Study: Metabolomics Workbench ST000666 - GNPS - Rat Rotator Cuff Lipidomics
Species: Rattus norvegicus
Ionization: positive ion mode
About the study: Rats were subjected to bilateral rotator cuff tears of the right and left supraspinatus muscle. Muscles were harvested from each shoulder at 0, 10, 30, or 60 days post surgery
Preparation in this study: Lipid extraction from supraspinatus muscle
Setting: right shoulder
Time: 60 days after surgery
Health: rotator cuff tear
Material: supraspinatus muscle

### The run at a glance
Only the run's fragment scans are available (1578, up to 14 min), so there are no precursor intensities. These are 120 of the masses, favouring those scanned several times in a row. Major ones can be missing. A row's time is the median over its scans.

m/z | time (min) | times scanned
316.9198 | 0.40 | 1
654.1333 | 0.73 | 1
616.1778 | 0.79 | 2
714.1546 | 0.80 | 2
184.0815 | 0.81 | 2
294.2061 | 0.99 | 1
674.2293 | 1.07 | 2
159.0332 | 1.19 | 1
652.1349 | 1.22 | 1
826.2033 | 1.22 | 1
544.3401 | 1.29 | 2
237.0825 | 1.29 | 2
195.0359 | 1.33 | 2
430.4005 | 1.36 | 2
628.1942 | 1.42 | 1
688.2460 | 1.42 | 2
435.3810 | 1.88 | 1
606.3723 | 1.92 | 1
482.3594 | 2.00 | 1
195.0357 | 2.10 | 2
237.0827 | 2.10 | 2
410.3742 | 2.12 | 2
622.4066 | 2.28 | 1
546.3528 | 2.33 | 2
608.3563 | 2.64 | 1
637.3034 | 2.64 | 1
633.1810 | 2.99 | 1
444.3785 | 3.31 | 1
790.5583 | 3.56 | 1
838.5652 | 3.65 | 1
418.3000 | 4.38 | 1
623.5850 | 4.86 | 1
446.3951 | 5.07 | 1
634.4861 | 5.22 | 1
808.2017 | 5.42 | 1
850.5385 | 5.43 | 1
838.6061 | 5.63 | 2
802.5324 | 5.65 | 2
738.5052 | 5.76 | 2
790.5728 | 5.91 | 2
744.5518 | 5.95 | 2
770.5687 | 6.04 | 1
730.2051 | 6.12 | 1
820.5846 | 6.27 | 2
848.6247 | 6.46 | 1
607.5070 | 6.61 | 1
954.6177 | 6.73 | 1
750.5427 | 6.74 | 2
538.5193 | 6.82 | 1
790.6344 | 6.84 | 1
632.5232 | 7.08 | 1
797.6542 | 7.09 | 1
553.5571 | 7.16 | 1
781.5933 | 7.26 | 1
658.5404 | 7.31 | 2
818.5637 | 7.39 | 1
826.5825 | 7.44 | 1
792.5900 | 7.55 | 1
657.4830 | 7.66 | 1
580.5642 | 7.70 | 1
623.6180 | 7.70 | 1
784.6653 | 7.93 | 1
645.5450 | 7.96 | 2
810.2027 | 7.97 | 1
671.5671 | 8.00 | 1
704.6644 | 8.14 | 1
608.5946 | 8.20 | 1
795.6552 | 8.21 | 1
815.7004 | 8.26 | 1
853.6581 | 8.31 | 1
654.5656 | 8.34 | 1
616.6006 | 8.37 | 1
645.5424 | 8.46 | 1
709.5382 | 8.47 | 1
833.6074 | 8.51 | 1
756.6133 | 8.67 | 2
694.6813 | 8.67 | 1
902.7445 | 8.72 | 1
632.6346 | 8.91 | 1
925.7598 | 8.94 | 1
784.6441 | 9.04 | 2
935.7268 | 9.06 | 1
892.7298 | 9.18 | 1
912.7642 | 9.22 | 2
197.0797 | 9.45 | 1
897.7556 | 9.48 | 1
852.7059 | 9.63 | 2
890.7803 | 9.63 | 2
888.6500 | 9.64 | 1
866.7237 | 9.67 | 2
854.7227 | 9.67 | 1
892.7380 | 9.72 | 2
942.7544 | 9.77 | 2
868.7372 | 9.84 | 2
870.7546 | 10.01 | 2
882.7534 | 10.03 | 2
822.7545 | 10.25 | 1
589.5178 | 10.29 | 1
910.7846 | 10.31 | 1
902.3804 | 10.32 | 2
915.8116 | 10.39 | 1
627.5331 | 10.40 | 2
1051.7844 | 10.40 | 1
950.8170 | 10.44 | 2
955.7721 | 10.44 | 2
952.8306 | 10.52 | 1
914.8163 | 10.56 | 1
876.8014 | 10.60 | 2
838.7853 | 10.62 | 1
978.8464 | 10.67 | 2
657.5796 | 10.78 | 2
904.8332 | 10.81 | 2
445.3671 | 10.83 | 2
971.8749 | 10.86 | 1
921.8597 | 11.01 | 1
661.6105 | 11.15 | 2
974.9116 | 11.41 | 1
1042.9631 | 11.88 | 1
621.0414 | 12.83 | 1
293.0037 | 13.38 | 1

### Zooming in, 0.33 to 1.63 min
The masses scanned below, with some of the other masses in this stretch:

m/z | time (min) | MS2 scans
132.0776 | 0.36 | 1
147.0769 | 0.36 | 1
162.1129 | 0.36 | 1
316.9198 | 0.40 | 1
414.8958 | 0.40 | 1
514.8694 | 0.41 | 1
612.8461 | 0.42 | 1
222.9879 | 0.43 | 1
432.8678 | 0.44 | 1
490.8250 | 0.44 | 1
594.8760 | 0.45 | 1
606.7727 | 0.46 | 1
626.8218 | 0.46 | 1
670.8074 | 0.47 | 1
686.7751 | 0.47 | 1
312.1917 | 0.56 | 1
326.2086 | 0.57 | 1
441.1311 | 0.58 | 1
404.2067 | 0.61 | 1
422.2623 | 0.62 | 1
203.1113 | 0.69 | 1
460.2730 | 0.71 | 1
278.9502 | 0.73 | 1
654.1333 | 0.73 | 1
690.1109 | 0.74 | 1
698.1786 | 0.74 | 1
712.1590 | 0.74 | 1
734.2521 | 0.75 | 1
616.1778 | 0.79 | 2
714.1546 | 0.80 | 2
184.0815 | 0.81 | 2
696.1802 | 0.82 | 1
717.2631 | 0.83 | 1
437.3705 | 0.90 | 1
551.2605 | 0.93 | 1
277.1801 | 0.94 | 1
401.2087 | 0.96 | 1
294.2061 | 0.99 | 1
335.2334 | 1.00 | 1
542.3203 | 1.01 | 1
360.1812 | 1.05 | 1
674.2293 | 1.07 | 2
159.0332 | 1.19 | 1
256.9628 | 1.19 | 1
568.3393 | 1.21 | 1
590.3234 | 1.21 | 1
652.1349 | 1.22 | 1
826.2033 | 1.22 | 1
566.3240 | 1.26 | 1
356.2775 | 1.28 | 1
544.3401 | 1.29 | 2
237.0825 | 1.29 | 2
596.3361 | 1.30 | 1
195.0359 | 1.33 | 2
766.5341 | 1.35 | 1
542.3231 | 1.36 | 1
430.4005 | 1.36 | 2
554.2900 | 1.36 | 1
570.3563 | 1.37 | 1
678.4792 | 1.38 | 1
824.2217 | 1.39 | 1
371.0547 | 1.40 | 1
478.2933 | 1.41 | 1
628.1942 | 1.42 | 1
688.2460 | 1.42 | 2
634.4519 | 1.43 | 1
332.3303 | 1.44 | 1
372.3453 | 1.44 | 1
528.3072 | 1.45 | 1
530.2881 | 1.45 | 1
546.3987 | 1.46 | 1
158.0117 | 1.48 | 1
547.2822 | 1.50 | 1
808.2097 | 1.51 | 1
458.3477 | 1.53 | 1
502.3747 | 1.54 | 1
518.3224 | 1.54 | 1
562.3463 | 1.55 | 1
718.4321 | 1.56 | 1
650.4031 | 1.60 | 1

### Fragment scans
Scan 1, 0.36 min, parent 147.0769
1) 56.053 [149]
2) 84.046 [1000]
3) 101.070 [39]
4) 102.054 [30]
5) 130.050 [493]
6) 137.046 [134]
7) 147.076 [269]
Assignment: [M+H]+ of Glutamine (C5H10N2O3); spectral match. N=C(O)CCC(N)C(=O)O.
Peak assignments:
- m/z 101.070 C4H9N2O+ (loss of CH2O2)
- m/z 102.054 C4H8NO2+ (loss of CH3NO)
- m/z 130.050 C5H8NO3+ (loss of NH3)
- m/z 147.076 C5H11N2O3+ precursor

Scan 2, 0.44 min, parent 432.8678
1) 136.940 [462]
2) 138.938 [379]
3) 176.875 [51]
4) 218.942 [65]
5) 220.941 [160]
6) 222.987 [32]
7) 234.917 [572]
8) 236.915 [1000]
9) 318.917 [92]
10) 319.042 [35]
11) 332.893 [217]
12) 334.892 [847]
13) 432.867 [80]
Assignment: Likely inorganic or metal-containing ion. Estimated probability 0.80.

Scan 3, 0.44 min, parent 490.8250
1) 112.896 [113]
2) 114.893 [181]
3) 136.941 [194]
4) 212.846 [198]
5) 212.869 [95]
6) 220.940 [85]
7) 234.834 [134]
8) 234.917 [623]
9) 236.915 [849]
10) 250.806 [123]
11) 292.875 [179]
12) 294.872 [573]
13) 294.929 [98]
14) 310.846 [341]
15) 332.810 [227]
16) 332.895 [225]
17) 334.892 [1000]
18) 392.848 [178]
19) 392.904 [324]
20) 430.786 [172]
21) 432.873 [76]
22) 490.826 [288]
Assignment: Likely inorganic or metal-containing ion. Estimated probability 0.80.

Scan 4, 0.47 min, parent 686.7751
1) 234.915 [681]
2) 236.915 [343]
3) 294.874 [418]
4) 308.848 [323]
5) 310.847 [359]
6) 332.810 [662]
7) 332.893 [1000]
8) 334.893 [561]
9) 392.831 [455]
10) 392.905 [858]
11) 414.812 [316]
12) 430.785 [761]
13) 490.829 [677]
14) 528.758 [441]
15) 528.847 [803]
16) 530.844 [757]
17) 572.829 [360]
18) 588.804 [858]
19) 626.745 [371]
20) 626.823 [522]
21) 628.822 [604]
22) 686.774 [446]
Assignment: Likely inorganic or metal-containing ion. Estimated probability 0.65.

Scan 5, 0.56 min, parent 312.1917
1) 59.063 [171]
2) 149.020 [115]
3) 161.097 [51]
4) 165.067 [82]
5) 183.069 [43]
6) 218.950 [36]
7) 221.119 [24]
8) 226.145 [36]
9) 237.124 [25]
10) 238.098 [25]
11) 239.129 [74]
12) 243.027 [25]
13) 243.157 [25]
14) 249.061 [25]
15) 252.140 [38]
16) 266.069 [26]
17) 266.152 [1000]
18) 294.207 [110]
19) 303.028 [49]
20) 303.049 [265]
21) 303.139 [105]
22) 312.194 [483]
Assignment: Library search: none. Ranked ion formulas (unconfirmed): C15H26N3O4+, score 0.11.

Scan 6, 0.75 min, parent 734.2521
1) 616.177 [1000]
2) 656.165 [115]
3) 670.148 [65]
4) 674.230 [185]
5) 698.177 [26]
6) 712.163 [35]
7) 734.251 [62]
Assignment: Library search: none. Ranked ion formulas (unconfirmed): C49H36NO6+, score 0.08. Mass differences fit C2H4O2 to 674.230.

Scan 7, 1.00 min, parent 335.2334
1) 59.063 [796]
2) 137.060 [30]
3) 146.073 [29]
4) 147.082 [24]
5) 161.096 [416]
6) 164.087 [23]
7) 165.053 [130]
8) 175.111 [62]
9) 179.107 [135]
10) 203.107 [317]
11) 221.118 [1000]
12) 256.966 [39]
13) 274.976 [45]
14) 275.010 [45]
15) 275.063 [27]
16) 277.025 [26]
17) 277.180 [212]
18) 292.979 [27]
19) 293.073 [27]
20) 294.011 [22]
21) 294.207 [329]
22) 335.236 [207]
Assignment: Ion formula C19H31N2O3+; adduct and structure open. Another ion of the same compound would help confirm this. Estimated probability 0.93.
Peak assignments:
- m/z 161.096 C11H13O+ (loss of C8H18N2O2)
- m/z 175.111 C12H15O+ (loss of C7H16N2O2)
- m/z 179.107 C11H15O2+ (loss of C8H16N2O)
- m/z 203.107 C13H15O2+ (loss of C6H16N2O)
- m/z 221.118 C13H17O3+ (loss of C6H14N2)
- m/z 277.180 C17H25O3+ (loss of C2H6N2)
- m/z 294.207 C17H28NO3+ (loss of C2H3N)
- m/z 335.236 C19H31N2O3+ precursor

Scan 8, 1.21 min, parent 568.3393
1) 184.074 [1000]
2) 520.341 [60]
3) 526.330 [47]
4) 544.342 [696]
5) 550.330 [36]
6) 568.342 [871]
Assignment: A weak lead: LPC 22:6, C30H50NO7P, [M+H]+. Estimated probability 0.52.
Peak assignments:
- m/z 184.074 C5H15NO4P+
- m/z 526.330 C28H49NO6P+ (loss of C2H2O)
- m/z 568.342 C30H51NO7P+ precursor

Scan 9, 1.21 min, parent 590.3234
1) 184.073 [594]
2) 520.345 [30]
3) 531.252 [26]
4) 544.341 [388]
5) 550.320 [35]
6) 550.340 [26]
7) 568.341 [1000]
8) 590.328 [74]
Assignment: Appears at about the same time as scan 8, and the two masses fit one molecule, C30H50NO7P, as [M+H]+ there and [M+Na]+ here. The ion is then C30H50NNaO7P+.

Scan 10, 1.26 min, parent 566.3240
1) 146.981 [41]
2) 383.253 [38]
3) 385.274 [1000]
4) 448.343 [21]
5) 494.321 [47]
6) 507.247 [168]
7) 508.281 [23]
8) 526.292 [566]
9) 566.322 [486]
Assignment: C28H50NNaO7P+; most likely C28H50NO7P as [M+Na]+. No structure assigned. Estimated probability 0.92. Likely class: Glycerophospholipids.
Peak assignments:
- m/z 385.274 C25H37O3+
- m/z 507.247 C25H41NaO7P+ (loss of C3H9N)
- m/z 566.322 C28H50NNaO7P+ precursor

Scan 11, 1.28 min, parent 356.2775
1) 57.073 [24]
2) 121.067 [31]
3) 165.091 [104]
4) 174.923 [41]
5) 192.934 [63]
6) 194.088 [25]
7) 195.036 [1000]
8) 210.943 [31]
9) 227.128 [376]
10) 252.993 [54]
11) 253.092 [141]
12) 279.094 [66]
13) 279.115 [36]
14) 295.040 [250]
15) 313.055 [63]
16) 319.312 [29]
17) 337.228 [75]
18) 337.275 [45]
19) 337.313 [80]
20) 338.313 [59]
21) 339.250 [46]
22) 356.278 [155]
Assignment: Best ion formula, uncertain: C20H38NO4+. This scan alone may not settle the call. Some main peaks are unassigned, so the spectrum may be mixed.

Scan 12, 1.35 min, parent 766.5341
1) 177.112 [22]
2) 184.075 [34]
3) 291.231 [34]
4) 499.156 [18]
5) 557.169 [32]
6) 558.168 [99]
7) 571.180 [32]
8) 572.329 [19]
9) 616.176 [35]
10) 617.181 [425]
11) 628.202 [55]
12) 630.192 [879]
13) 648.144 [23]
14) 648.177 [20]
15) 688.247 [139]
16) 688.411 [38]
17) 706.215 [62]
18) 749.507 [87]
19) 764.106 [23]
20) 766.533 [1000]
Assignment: Best ion formula, uncertain: C39H76NO13+. This scan alone may not settle the call. Some main peaks are unassigned, so the spectrum may be mixed.

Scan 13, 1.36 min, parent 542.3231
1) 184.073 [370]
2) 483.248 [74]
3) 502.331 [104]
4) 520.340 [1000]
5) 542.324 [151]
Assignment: Ion formula C26H50NNaO7P+; adduct and structure open. Some main peaks are unassigned, so the spectrum may be mixed.

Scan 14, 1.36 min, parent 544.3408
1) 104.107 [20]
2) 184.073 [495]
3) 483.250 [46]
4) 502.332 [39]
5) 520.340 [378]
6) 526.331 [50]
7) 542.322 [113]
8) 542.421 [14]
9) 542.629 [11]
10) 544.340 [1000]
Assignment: Comes out with scan 10, and the two masses fit one molecule, C28H50NO7P, as [M+Na]+ there and [M+H]+ here. lysophosphatidylcholine; LPC 20:4; C28H50NO7P; [M+H]+.
Peak assignments:
- m/z 104.107 C5H14NO+
- m/z 184.073 C5H15NO4P+
- m/z 502.332 C26H49NO6P+ (loss of C2H2O)
- m/z 526.331 C28H49NO6P+ (loss of H2O)
- m/z 544.340 C28H51NO7P+ precursor

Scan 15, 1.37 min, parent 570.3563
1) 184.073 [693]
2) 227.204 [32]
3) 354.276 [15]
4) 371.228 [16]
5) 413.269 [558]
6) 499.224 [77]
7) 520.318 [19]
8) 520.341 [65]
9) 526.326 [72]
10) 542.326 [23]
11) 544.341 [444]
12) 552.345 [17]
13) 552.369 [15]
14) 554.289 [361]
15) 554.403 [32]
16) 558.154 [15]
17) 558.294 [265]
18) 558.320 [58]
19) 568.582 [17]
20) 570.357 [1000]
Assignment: Best ion formula, uncertain: C30H53NO7P+. This scan alone may not settle the call. Estimated probability 0.79.
Peak assignments:
- m/z 184.073 C5H15NO4P+
- m/z 520.341 C26H51NO7P+ (loss of C4H2)
- m/z 544.341 C28H51NO7P+ (loss of C2H2)
- m/z 570.357 C30H53NO7P+ precursor

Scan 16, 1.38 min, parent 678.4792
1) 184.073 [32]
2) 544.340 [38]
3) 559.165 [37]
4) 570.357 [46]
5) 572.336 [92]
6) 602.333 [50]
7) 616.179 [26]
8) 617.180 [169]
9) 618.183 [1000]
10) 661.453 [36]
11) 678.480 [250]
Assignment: Best ion formula, uncertain: C35H68NO11+. Some main peaks are unassigned, so the spectrum may be mixed.

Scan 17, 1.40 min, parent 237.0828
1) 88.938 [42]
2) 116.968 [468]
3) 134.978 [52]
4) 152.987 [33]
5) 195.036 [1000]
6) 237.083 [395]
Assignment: Likely inorganic or metal-containing ion. Estimated probability 0.93.

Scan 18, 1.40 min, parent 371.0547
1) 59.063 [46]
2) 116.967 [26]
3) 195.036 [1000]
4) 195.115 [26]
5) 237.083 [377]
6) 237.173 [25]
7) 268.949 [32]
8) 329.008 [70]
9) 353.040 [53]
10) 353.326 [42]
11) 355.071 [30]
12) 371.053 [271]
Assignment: Best ion formula, uncertain: C22H11O6+. May be an in-source fragment. Some main peaks are unassigned, so the spectrum may be mixed.

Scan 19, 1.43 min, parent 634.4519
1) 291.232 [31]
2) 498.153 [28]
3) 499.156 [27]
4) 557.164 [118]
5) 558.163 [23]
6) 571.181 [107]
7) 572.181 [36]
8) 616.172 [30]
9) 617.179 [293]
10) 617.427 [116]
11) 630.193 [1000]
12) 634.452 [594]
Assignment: Ion formula C33H64NO10+; adduct and structure open. This scan alone may not settle the call. Some main peaks are unassigned, so the spectrum may be mixed.

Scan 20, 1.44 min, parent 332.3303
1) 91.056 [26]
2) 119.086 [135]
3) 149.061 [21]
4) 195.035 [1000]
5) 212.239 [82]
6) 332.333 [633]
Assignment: Ion formula C23H42N+; adduct and structure open. This scan alone may not settle the call. Some main peaks are unassigned, so the spectrum may be mixed.

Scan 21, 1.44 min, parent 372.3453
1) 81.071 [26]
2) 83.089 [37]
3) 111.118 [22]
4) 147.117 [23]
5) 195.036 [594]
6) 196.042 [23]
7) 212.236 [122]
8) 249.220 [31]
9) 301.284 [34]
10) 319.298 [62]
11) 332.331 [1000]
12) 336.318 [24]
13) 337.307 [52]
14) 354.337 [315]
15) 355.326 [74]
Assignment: Ion formula C22H46NO3+; adduct and structure open. This scan alone may not settle the call.

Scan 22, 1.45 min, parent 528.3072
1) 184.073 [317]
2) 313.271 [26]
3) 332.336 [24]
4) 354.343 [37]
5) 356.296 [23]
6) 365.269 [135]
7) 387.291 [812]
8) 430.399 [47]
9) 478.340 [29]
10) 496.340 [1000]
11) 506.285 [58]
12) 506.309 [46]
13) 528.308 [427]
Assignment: Ion formula C27H47NO7P+; adduct and structure open. Estimated probability 0.94. Likely class: Glycerophospholipids.
Peak assignments:
- m/z 184.073 C5H15NO4P+
- m/z 365.269 C22H37O4+ (loss of C5H10NO3P)
- m/z 387.291 C25H39O3+ (loss of C2H8NO4P)
- m/z 528.308 C27H47NO7P+ precursor

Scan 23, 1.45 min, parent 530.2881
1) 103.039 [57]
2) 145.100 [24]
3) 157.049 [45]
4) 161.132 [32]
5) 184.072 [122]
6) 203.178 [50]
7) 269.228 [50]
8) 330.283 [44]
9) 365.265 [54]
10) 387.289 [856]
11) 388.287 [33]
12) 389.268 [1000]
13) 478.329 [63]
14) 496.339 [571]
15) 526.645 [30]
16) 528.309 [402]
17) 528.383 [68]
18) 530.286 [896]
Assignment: Ion formula C26H45NO8P+; adduct and structure open. Estimated probability 0.90. Likely class: Glycerophospholipids. This scan alone may not settle the call.
Peak assignments:
- m/z 103.039 C4H7O3+
- m/z 157.049 C7H9O4+
- m/z 387.289 C25H39O3+ (loss of CH6NO5P)
- m/z 389.268 C24H37O4+ (loss of C2H8NO4P)
- m/z 530.286 C26H45NO8P+ precursor

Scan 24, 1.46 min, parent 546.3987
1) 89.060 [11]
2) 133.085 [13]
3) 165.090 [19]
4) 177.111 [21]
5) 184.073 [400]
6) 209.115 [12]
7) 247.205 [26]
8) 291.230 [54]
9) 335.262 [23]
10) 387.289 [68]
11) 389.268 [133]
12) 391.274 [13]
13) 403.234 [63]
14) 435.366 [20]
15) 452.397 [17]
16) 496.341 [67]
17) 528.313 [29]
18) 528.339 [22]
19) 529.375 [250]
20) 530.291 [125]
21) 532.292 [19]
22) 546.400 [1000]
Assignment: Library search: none. No confident formula. Mass differences fit NH3 to 529.375.

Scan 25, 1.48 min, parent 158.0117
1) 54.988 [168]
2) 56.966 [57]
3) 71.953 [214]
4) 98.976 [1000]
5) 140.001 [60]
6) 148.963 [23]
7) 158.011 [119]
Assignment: Likely inorganic or metal-containing ion. Estimated probability 0.80.

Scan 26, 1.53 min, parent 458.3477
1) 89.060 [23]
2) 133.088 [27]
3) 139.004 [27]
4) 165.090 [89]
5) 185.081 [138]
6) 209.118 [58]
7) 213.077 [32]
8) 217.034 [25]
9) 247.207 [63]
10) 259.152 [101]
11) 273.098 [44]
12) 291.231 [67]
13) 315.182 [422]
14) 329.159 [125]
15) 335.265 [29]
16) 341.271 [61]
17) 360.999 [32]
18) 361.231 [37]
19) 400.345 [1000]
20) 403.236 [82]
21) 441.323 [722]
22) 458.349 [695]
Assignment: C25H48NO6+; most likely C25H44O6 as [M+NH4]+. No structure assigned. This scan alone may not settle the call. Estimated probability 0.87.
Candidates for C25H44O6 [M+NH4]+, with the chance of each:
- CCCCCCCCCc1ccc(OCCOCCOCCOCCOCCO)cc1 (0.16)
- CCCCCCC(C)(C)c1ccc(OCCOCCOCCOCCOCCO)cc1 (0.05)
- none of these (0.79)
Peak assignments:
- m/z 165.090 C10H13O2+
- m/z 185.081 C9H13O4+
- m/z 209.118 C12H17O3+
- m/z 247.207 C17H27O+
- m/z 315.182 C16H27O6+ (loss of C9H21N)
- m/z 441.323 C25H45O6+ (loss of NH3)
- m/z 458.349 C25H48NO6+ precursor

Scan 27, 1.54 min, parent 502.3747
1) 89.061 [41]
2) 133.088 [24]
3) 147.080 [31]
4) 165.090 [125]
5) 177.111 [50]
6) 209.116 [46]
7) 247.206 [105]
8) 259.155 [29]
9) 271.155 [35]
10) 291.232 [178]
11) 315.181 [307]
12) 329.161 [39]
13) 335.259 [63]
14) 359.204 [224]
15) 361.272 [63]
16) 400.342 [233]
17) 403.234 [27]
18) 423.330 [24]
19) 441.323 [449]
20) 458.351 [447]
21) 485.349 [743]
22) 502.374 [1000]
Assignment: Best ion formula, uncertain: C27H52NO7+. This scan alone may not settle the call. Estimated probability 0.85.
Peak assignments:
- m/z 147.080 C10H11O+
- m/z 165.090 C10H13O2+
- m/z 209.116 C12H17O3+
- m/z 247.206 C17H27O+
- m/z 271.155 C14H23O5+
- m/z 315.181 C16H27O6+ (loss of C11H25NO)
- m/z 400.342 C23H46NO4+ (loss of C4H6O3)
- m/z 441.323 C25H45O6+ (loss of C2H7NO)
- m/z 485.349 C27H49O7+ (loss of NH3)
- m/z 502.374 C27H52NO7+ precursor

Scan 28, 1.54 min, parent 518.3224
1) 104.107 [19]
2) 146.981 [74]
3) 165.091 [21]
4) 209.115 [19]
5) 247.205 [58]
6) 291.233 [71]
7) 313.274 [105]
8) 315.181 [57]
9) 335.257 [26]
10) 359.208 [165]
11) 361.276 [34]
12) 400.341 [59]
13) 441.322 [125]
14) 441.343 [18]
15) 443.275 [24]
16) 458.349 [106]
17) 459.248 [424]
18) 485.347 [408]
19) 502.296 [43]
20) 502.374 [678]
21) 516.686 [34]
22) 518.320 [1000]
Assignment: Ion formula C24H50NNaO7P+; adduct and structure open.

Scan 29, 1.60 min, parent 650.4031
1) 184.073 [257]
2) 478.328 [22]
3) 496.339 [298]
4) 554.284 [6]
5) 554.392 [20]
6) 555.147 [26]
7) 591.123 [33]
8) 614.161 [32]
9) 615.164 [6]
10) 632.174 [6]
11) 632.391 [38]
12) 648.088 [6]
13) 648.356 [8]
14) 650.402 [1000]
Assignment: A weak lead: PC 24:2;O2, C32H60NO10P, [M+H]+. Estimated probability 0.50.
Peak assignments:
- m/z 184.073 C5H15NO4P+
- m/z 478.328 C24H49NO6P+ (loss of C8H12O4)
- m/z 496.339 C24H51NO7P+ (loss of C8H10O3)
- m/z 632.391 C32H59NO9P+ (loss of H2O)
- m/z 650.402 C32H61NO10P+ precursor

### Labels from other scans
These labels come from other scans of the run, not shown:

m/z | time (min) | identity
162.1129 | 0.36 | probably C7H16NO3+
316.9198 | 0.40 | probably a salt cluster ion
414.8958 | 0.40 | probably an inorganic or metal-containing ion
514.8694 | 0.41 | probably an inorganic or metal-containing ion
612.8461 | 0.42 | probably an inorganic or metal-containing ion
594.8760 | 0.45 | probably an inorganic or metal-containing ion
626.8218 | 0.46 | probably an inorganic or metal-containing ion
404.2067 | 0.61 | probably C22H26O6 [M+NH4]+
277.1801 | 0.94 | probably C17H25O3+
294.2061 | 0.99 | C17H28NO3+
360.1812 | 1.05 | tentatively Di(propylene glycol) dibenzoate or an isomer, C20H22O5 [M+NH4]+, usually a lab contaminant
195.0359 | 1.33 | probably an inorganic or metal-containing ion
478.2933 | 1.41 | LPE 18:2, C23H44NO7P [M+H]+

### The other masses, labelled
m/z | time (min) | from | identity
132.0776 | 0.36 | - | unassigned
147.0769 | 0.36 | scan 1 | putatively Glutamine, C5H10N2O3 [M+H]+
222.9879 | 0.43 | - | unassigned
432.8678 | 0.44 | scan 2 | probably an inorganic or metal-containing ion
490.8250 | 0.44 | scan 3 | probably an inorganic or metal-containing ion
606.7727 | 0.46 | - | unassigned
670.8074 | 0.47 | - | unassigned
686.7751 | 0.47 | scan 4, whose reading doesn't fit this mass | unassigned
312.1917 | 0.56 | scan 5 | unassigned
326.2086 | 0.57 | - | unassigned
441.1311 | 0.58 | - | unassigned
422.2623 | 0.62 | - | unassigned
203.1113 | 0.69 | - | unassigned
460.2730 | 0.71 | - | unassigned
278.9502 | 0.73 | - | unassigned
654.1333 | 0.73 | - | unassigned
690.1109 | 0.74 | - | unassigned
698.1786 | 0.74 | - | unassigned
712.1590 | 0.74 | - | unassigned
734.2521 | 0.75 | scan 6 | unassigned
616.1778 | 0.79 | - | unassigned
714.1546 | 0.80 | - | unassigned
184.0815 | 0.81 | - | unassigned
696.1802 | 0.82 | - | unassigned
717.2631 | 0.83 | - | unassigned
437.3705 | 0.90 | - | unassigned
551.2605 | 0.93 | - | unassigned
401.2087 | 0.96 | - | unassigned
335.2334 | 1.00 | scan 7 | probably C19H31N2O3+
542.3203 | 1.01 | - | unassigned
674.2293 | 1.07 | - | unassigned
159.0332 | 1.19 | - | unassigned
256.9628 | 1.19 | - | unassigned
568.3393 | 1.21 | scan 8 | tentatively LPC 22:6, C30H50NO7P [M+H]+
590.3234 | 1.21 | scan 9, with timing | probably [M+Na]+ of the molecule that gives 568.3393 (tentatively LPC 22:6)
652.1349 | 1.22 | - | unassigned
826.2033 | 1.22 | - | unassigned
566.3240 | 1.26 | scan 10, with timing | probably [M+Na]+ of the molecule that gives 544.3401 (LPC 20:4)
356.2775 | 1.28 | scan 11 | tentatively C20H38NO4+ (the spectrum may be mixed)
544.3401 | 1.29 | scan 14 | LPC 20:4, C28H50NO7P [M+H]+
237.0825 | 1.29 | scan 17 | probably an inorganic or metal-containing ion
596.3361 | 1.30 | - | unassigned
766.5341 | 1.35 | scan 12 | tentatively C39H76NO13+ (the spectrum may be mixed)
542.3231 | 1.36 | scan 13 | probably C26H50NNaO7P+ (the spectrum may be mixed)
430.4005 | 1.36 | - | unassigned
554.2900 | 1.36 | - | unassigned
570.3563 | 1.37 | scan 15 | tentatively C30H53NO7P+
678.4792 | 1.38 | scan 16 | tentatively C35H68NO11+ (the spectrum may be mixed)
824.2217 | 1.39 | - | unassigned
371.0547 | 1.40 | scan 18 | tentatively C22H11O6+ (the spectrum may be mixed)
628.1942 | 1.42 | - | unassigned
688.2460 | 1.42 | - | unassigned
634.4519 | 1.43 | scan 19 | probably C33H64NO10+ (the spectrum may be mixed)
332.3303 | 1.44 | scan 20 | probably C23H42N+ (the spectrum may be mixed)
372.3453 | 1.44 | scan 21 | probably C22H46NO3+
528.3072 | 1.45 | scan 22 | C27H47NO7P+
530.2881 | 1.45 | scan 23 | probably C26H45NO8P+
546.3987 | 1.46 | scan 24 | unassigned
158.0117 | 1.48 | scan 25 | probably an inorganic or metal-containing ion
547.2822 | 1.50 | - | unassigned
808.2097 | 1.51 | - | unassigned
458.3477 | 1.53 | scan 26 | probably C25H44O6 [M+NH4]+
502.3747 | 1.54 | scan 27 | tentatively C27H52NO7+
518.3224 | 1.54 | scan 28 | probably C24H50NNaO7P+
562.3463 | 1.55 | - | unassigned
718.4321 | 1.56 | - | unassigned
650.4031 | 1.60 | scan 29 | tentatively PC 24:2;O2, C32H60NO10P [M+H]+

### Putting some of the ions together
- At 1.21 min, 2 masses probably come from one molecule, tentatively LPC 22:6 (C30H50NO7P): 568.3393 [M+H]+ and 590.3234 [M+Na]+.
- At 1.29 min, 2 masses probably come from one molecule, LPC 20:4 (C28H50NO7P): 544.3401 [M+H]+ and 566.3240 [M+Na]+.